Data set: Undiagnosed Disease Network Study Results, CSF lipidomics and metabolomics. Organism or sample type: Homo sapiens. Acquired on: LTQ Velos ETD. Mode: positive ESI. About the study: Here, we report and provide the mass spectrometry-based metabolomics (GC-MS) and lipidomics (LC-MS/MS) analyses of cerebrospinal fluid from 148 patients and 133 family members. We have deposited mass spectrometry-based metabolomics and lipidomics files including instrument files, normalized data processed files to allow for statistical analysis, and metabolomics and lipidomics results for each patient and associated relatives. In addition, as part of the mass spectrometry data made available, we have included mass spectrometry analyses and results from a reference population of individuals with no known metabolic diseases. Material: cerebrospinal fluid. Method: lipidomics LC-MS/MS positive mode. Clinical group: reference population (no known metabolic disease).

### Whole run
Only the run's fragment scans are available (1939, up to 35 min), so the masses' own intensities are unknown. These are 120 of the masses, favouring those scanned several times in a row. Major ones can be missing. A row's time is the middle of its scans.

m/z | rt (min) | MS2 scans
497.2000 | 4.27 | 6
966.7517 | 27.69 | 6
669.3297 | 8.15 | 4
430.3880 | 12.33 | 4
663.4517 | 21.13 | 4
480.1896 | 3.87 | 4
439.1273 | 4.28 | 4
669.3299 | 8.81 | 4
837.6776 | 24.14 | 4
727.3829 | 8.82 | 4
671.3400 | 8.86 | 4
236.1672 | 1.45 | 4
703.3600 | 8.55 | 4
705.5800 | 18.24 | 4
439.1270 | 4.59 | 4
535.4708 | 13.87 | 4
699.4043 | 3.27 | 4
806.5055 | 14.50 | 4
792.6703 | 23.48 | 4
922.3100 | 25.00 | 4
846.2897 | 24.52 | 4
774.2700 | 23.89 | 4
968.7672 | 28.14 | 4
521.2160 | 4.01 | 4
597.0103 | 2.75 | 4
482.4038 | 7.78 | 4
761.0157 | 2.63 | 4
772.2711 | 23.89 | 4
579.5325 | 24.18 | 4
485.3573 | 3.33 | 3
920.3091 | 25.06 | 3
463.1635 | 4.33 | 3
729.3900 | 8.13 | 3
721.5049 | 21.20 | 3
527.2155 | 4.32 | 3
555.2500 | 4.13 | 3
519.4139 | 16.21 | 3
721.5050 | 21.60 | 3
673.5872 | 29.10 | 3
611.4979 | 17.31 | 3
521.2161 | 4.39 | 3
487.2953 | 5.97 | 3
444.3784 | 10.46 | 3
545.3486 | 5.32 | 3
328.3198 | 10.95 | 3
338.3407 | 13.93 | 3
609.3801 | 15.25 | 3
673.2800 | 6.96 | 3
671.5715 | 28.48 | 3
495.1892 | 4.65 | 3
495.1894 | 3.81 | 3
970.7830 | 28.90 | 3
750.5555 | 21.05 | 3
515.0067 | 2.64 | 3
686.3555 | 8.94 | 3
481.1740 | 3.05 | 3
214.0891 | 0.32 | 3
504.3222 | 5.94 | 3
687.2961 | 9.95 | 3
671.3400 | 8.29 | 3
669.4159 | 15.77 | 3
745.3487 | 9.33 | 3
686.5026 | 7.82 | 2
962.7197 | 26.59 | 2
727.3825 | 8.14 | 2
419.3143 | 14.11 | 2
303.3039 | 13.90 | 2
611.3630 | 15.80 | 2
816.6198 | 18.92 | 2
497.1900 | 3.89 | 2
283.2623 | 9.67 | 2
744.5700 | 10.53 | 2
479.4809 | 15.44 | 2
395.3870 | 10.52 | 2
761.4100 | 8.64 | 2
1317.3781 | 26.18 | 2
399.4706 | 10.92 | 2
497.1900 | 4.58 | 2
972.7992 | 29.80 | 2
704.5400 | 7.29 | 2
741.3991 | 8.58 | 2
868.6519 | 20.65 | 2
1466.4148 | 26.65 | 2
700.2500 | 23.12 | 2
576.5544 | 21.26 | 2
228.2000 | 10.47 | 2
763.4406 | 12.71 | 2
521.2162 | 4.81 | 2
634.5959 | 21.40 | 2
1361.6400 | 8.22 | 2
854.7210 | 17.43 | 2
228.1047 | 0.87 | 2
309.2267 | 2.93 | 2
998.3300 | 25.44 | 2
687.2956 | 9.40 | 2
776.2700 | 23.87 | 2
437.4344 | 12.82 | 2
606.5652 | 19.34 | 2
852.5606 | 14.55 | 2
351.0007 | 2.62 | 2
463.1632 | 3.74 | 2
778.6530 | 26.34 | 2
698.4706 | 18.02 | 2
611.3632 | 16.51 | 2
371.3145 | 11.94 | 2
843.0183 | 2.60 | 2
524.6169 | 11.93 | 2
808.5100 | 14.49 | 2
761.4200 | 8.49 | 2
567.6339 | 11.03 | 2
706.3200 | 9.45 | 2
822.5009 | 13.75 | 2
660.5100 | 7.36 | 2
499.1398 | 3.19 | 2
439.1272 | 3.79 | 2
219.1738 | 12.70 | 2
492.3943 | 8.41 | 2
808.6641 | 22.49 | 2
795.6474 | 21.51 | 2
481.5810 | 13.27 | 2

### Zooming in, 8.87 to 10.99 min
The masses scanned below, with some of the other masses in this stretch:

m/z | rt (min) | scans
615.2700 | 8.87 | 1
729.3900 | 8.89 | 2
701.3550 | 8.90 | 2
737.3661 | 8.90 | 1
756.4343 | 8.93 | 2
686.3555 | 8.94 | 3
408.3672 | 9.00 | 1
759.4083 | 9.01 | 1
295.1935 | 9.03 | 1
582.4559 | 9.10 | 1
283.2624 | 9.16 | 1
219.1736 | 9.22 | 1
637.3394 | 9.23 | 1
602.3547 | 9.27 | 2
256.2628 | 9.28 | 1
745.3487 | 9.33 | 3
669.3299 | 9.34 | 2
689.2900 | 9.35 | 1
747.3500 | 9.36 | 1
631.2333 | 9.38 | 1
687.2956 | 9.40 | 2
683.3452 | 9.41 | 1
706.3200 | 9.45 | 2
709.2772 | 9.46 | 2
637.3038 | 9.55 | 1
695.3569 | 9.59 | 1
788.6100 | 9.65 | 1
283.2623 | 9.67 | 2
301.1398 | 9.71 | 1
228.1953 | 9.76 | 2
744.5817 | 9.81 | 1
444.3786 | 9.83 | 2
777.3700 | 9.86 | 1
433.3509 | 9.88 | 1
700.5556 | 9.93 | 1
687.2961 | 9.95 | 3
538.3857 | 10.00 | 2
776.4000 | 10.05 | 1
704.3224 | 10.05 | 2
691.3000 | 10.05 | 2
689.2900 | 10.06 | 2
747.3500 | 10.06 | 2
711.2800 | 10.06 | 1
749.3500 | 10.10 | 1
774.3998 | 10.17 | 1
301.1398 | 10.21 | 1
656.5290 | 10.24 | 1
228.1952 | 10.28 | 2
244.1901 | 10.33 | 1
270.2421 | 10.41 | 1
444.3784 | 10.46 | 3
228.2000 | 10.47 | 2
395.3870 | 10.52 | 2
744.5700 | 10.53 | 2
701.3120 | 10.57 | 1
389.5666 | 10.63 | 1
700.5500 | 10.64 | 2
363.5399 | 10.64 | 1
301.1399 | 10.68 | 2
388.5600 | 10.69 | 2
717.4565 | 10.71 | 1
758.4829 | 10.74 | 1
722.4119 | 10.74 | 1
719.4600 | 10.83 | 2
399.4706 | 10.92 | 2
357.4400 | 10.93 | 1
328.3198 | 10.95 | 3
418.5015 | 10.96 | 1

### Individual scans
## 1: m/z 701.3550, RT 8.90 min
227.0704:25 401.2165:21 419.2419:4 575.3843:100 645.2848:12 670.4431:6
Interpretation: Best ion formula, uncertain: C35H59O10P2+. This scan alone may not settle the call.

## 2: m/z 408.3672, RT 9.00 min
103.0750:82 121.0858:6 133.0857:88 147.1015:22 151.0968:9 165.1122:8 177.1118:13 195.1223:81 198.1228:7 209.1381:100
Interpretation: Best ion formula, uncertain: C22H50NO5+. Class: Organooxygen compounds.
Annotated peaks:
209.1381 C9H21O5+
195.1223 C8H19O5+
165.1122 C7H17O4+
151.0968 C6H15O4+
147.1015 C7H15O3+
121.0858 C5H13O3+
103.0750 C5H11O2+

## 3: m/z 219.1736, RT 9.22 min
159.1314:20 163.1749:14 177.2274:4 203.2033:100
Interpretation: Best ion formula, uncertain: C15H23O+. This scan alone may not settle the call. Some main peaks are unassigned, so the spectrum may be mixed.

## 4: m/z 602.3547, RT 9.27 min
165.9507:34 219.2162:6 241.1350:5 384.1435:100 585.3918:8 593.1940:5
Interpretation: [M+Na]+ of C34H49N3O5, probably Cn1c(=O)n(Cc2cc(C(C)(C)C)c(O)c(C(C)(C)C)c2)c(=O)n(Cc2cc(C(C)(C)C)c(O)c(C(C)(C)C)c2)c1=O. Class: Benzene and substituted derivatives. This scan alone may not settle the call.
Annotated peaks:
241.1350 C15H17N2O+
Chance of each structure for C34H49N3O5 [M+Na]+:
Cn1c(=O)n(Cc2cc(C(C)(C)C)c(O)c(C(C)(C)C)c2)c(=O)n(Cc2cc(C(C)(C)C)c(O)c(C(C)(C)C)c2)c1=O 0.73
none of these 0.27

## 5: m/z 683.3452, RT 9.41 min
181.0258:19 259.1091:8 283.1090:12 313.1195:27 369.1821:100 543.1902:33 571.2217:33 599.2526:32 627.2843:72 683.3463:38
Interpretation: Best ion formula, uncertain: C35H57O9P2+. Another ion of the same compound would help confirm this.
Annotated peaks:
683.3463 precursor
627.2843 C31H49O9P2+ loss of C4H8
599.2526 C29H45O9P2+ loss of C6H12
571.2217 C27H41O9P2+
543.1902 C25H37O9P2+
313.1195 C15H22O5P+
283.1090 C14H20O4P+
259.1091 C12H20O4P+
181.0258 C5H10O5P+

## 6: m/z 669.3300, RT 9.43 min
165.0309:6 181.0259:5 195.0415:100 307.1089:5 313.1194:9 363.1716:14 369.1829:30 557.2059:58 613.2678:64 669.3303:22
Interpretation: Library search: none. Formula candidates: C41H46N2NaO5+, score 0.28. Mass differences fit C4H8 to 613.2678.

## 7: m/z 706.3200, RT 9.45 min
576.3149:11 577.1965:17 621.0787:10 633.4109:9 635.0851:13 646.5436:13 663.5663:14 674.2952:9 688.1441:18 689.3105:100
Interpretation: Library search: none. Formula candidates: C40H46F2NO8+, score 0.80. Top candidate: [M+H]+ of C40H45F2NO8.

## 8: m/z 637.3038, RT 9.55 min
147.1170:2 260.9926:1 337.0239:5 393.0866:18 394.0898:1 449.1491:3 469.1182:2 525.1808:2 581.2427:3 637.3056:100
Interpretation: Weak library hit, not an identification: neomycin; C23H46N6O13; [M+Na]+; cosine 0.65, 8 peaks. No formula scored well. Mass differences fit C4H8 to 581.2427.

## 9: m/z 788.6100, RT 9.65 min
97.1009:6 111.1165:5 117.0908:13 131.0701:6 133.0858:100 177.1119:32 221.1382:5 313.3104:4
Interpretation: [M+NH4]+ of C40H82O13; a weak lead is CCCCCCCCCCCCCCCCOCCOCCOCCOCCOCCOCCOCCOCCOCCOCCOCCOCCO or something close to it. Class: Organooxygen compounds.
Annotated peaks:
313.3104 C20H41O2+
221.1382 C10H21O5+
177.1119 C8H17O4+
133.0858 C6H13O3+
131.0701 C6H11O3+
117.0908 C6H13O2+
111.1165 C8H15+
97.1009 C7H13+

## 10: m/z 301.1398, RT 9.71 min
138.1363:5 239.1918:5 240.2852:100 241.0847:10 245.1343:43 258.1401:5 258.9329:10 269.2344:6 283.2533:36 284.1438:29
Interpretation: Best ion formula, uncertain: C16H22NaO4+. This scan alone may not settle the call.

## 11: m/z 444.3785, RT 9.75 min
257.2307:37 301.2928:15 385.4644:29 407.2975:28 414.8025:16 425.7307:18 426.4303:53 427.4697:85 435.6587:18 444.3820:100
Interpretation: Best ion formula, uncertain: C24H50N3O4+. This scan alone may not settle the call. Some main peaks are unassigned, so the spectrum may be mixed.

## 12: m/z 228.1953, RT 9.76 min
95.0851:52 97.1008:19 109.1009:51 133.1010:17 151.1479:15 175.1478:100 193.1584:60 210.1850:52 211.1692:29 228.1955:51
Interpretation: Ion formula C13H26NO2+; adduct and structure open. Class: Fatty Acyls. This scan alone may not settle the call.
Annotated peaks:
228.1955 precursor
211.1692 C13H23O2+ loss of NH3
210.1850 C13H24NO+ loss of H2O
193.1584 C13H21O+ loss of H2O + NH3
175.1478 C13H19+ loss of 2 H2O + NH3
151.1479 C11H19+ loss of C2H7NO2
133.1010 C10H13+
109.1009 C8H13+
97.1008 C7H13+
95.0851 C7H11+

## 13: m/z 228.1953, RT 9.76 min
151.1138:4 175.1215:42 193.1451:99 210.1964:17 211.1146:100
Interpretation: Best ion formula, uncertain: C13H26NO2+. This scan alone may not settle the call. Some main peaks are unassigned, so the spectrum may be mixed.

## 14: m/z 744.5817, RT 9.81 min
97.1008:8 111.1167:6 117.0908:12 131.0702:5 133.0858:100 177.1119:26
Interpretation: [M+NH4]+ of C38H78O12; a weak lead is CCCCCCCCCCCCCCCCOCCOCCOCCOCCOCCOCCOCCOCCOCCOCCOCCO or something close to it. Class: Organooxygen compounds.
Annotated peaks:
177.1119 C8H17O4+
133.0858 C6H13O3+
131.0702 C6H11O3+
117.0908 C6H13O2+
111.1167 C8H15+
97.1008 C7H13+

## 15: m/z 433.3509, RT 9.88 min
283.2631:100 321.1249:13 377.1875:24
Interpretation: Likely 2-[2-[2-(2-hydroxyethoxy)ethoxy]ethoxy]ethyl hexadecanoate, CCCCCCCCCCCCCCCC(=O)OCCOCCOCCOCCO or a close isomer (C24H48O6, [M+H]+). Class: Fatty Acyls.
Annotated peaks:
283.2631 C18H35O2+

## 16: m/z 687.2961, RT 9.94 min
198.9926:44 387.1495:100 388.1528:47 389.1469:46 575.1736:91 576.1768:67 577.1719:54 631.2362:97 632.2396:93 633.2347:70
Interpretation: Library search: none. No formula scored well. Mass differences fit C4H8 to 631.2362.

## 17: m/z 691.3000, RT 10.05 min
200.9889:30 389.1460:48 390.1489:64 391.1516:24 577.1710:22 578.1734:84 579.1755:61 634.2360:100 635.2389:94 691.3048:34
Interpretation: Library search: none. Formula candidates: C37H47N4O5S2+, score 0.18. Mass differences fit C4H8 to 635.2389.

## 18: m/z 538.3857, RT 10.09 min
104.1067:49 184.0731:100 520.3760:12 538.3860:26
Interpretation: [M+H]+ of LPC 19:0, C27H56NO7P (rule-based lipid annotation).
Annotated peaks:
538.3860 precursor
520.3760 C27H55NO6P+ loss of H2O
184.0731 C5H15NO4P+
104.1067 C5H14NO+

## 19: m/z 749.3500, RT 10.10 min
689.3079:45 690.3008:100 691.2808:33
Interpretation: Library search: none. Formula candidates: C37H53N2O14+, score 0.25.

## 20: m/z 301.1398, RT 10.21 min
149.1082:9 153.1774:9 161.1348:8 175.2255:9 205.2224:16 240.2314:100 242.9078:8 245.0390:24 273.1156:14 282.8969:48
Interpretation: Best ion formula, uncertain: C16H22NaO4+. Another ion of the same compound would help confirm this.

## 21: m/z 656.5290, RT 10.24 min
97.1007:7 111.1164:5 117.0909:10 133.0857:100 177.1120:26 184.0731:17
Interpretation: Best ion formula, uncertain: C34H74NO10+. This scan alone may not settle the call.
Annotated peaks:
117.0909 C6H13O2+
111.1164 C8H15+
97.1007 C7H13+

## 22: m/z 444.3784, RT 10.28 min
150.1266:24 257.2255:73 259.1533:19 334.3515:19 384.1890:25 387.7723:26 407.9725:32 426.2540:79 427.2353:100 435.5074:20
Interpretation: Likely siloxane background ion. This scan alone may not settle the call.

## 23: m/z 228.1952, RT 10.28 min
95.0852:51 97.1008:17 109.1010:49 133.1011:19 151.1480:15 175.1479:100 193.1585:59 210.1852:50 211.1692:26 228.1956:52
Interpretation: Ion formula C13H26NO2+; adduct and structure open. Class: Fatty Acyls. This scan alone may not settle the call.
Annotated peaks:
228.1956 precursor
211.1692 C13H23O2+ loss of NH3
210.1852 C13H24NO+ loss of H2O
193.1585 C13H21O+ loss of H2O + NH3
175.1479 C13H19+ loss of 2 H2O + NH3
151.1480 C11H19+ loss of C2H7NO2
133.1011 C10H13+
109.1010 C8H13+
97.1008 C7H13+
95.0852 C7H11+

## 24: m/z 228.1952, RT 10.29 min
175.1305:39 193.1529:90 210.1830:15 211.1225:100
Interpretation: Ion formula C13H26NO2+; adduct and structure open. This scan alone may not settle the call. Some main peaks are unassigned, so the spectrum may be mixed.

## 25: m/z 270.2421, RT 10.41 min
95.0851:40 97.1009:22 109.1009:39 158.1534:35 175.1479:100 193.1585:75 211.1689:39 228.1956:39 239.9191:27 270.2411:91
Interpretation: Ion formula C16H32NO2+; adduct and structure open. This scan alone may not settle the call.
Annotated peaks:
270.2411 precursor
228.1956 C13H26NO2+ loss of C3H6
211.1689 C13H23O2+ loss of C3H9N
193.1585 C13H21O+
175.1479 C13H19+
158.1534 C9H20NO+
109.1009 C8H13+
97.1009 C7H13+
95.0851 C7H11+

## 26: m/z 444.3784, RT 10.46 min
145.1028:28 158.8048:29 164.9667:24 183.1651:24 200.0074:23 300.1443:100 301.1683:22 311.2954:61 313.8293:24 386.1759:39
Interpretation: Likely siloxane background ion. This scan alone may not settle the call.

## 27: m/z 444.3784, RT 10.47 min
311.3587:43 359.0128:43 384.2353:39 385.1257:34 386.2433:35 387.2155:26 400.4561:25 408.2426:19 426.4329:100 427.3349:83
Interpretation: Likely siloxane background ion. This scan alone may not settle the call.

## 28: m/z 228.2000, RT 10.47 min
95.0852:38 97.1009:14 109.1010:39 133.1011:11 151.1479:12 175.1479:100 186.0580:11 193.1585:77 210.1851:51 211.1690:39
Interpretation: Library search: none. No formula scored well.

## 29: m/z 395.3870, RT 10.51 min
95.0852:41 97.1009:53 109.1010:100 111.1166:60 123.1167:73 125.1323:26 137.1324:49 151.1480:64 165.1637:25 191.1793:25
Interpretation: Likely formula C26H50O2 ([M+H]+, ion C26H51O2+). This scan alone may not settle the call.
Annotated peaks:
191.1793 C14H23+
165.1637 C12H21+
151.1480 C11H19+
137.1324 C10H17+
125.1323 C9H17+
123.1167 C9H15+
111.1166 C8H15+
109.1010 C8H13+
97.1009 C7H13+
95.0852 C7H11+

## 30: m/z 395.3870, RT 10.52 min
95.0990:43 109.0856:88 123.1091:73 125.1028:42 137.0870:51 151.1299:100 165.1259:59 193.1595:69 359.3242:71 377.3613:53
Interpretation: Ion formula C26H51O2+; adduct and structure open. This scan alone may not settle the call. Some main peaks are unassigned, so the spectrum may be mixed.

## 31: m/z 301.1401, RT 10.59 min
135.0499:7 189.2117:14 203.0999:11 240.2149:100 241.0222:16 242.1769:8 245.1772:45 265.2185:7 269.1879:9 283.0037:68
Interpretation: Ion formula C16H22NaO4+; adduct and structure open. Another ion of the same compound would help confirm this.

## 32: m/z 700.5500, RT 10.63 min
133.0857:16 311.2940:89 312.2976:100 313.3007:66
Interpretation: Best ion formula, uncertain: C36H76NO11+. The selected precursor is its M+2 isotope peak.

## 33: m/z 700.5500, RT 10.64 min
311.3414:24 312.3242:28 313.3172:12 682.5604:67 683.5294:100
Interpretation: Best ion formula, uncertain: C36H76NO11+. The selected precursor is its M+2 isotope peak.

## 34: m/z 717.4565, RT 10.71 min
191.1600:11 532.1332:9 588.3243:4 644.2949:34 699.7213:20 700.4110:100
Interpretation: Best ion formula, uncertain: C42H61N4O6+. This scan alone may not settle the call. Some main peaks are unassigned, so the spectrum may be mixed.

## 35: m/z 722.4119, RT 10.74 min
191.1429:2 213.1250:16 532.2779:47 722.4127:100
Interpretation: Tentatively Antioxidant TH-1790, Cc1cc(C(C)(C)C)c(O)c(C)c1Cn1c(=O)n(Cc2c(C)cc(C(C)(C)C)c(O)c2C)c(=O)n(Cc2c(C)cc(C(C)(C)C)c(O)c2C)c1=O (C42H57N3O6, [M+Na]+). Class: Benzene and substituted derivatives.
Annotated peaks:
722.4127 precursor
191.1429 C13H19O+
Chance of each structure for C42H57N3O6 [M+Na]+:
Antioxidant TH-1790, Cc1cc(C(C)(C)C)c(O)c(C)c1Cn1c(=O)n(Cc2c(C)cc(C(C)(C)C)c(O)c2C)c(=O)n(Cc2c(C)cc(C(C)(C)C)c(O)c2C)c1=O 0.57
CCc1cc(Cn2c(=O)n(Cc3cc(CC)c(O)c(C(C)(C)C)c3)c(=O)n(Cc3cc(CC)c(O)c(C(C)(C)C)c3)c2=O)cc(C(C)(C)C)c1O 0.04
CC(C)c1cc(Cn2c(=O)n(Cc3cc(C(C)C)c(O)c(C(C)C)c3)c(=O)n(Cc3cc(C(C)C)c(O)c(C(C)C)c3)c2=O)cc(C(C)C)c1O 0.04
none of these 0.35

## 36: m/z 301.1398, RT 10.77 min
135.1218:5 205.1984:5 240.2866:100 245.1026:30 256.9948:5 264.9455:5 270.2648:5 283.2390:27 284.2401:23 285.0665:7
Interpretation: Ion formula C16H22NaO4+; adduct and structure open. Another ion of the same compound would help confirm this.

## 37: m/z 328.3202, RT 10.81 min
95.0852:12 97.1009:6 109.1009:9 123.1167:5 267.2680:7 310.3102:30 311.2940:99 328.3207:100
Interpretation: Likely NAE 18:0, CCCCCCCCCCCCCCCCCC(=O)NCCO or a close isomer (C20H41NO2, [M+H]+). Class: Organonitrogen compounds.
Annotated peaks:
328.3207 precursor
311.2940 C20H39O2+ loss of NH3
310.3102 C20H40NO+ loss of H2O
267.2680 C18H35O+ loss of C2H7NO
123.1167 C9H15+
109.1009 C8H13+
97.1009 C7H13+
95.0852 C7H11+

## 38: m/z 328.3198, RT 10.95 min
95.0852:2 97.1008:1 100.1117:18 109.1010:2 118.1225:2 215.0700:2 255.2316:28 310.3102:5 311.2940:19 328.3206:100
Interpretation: Best ion formula, uncertain: C20H42NO2+. This scan alone may not settle the call.
Annotated peaks:
328.3206 precursor
311.2940 C20H39O2+ loss of NH3
310.3102 C20H40NO+ loss of H2O
255.2316 C16H31O2+ loss of C4H11N
109.1010 C8H13+
97.1008 C7H13+
95.0852 C7H11+

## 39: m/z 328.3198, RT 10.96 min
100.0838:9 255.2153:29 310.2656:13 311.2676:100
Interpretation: Best ion formula, uncertain: C20H42NO2+. Some main peaks are unassigned, so the spectrum may be mixed.

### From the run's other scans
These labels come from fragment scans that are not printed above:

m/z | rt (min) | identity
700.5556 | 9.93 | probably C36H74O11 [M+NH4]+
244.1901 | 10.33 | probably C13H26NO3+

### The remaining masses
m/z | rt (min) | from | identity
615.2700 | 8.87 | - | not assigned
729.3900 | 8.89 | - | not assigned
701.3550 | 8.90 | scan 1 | tentatively C35H59O10P2+
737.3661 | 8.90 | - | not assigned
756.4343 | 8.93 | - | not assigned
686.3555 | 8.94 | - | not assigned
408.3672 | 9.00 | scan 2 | tentatively C22H50NO5+, in a PEG-type series, so probably a contaminant
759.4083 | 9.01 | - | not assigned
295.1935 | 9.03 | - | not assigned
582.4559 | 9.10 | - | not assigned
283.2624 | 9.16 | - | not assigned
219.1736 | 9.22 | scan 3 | tentatively C15H23O+ (the spectrum may be mixed)
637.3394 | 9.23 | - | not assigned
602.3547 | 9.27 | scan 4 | likely Cn1c(=O)n(Cc2cc(C(C)(C)C)c(O)c(C(C)(C)C)c2)c(=O)n(Cc2cc(C(C)(C)C)c(O)c(C(C)(C)C)c2)c1=O, C34H49N3O5 [M+Na]+, usually a lab contaminant
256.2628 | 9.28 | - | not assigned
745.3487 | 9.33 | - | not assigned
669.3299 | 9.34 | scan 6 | not assigned
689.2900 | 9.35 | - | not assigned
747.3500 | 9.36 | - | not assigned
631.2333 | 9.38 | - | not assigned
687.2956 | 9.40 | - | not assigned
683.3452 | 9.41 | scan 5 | tentatively C35H57O9P2+
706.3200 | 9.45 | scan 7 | not assigned
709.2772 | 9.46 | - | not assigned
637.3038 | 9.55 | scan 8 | not assigned
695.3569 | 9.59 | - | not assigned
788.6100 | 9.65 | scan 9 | tentatively CCCCCCCCCCCCCCCCOCCOCCOCCOCCOCCOCCOCCOCCOCCOCCOCCOCCO or an isomer, C40H82O13 [M+NH4]+, usually a lab contaminant
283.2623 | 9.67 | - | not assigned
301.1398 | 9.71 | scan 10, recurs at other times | tentatively C16H22NaO4+ (perhaps background, or a peak's tail)
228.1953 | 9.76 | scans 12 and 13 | probably C13H26NO2+
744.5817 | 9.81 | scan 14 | tentatively CCCCCCCCCCCCCCCCOCCOCCOCCOCCOCCOCCOCCOCCOCCOCCOCCO or an isomer, C38H78O12 [M+NH4]+, usually a lab contaminant
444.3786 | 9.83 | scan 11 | tentatively C24H50N3O4+ (the spectrum may be mixed)
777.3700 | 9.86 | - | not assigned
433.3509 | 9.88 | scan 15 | likely 2-[2-[2-(2-hydroxyethoxy)ethoxy]ethoxy]ethyl hexadecanoate or an isomer, C24H48O6 [M+H]+, usually a lab contaminant
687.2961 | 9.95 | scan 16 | not assigned
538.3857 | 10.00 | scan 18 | LPC 19:0, C27H56NO7P [M+H]+
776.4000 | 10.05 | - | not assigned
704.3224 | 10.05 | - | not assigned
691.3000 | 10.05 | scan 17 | not assigned
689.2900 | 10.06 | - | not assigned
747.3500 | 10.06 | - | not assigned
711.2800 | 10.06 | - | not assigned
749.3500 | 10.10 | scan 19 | not assigned
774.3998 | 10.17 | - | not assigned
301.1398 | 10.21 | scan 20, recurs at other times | tentatively C16H22NaO4+ (perhaps background, or a peak's tail)
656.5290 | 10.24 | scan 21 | tentatively C34H74NO10+
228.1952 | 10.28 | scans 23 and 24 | probably C13H26NO2+
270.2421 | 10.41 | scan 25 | probably C16H32NO2+
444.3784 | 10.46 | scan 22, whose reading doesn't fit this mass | not assigned
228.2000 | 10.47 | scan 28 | not assigned
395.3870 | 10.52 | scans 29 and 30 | probably C26H50O2 [M+H]+
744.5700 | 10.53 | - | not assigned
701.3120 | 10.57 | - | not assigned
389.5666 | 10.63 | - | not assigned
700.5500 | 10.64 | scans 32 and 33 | perhaps an isotope peak of C36H76NO11+
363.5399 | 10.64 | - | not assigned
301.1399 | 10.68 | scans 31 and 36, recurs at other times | probably C16H22NaO4+ (perhaps background, or a peak's tail)
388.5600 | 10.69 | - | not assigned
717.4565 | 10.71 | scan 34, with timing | probably [M+NH4]+ of the molecule that gives 722.4119 (tentatively Antioxidant TH-1790), usually a lab contaminant
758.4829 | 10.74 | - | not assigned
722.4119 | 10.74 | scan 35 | tentatively Antioxidant TH-1790, C42H57N3O6 [M+Na]+, usually a lab contaminant
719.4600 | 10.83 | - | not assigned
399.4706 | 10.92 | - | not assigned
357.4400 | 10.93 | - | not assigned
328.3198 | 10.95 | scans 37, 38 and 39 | likely NAE 18:0 or an isomer, C20H41NO2 [M+H]+
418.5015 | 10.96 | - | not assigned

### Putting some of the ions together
- At 10.74 min, 2 masses probably come from one molecule, tentatively Antioxidant TH-1790 (C42H57N3O6), usually a lab contaminant: 722.4119 [M+Na]+ and 717.4565 [M+NH4]+.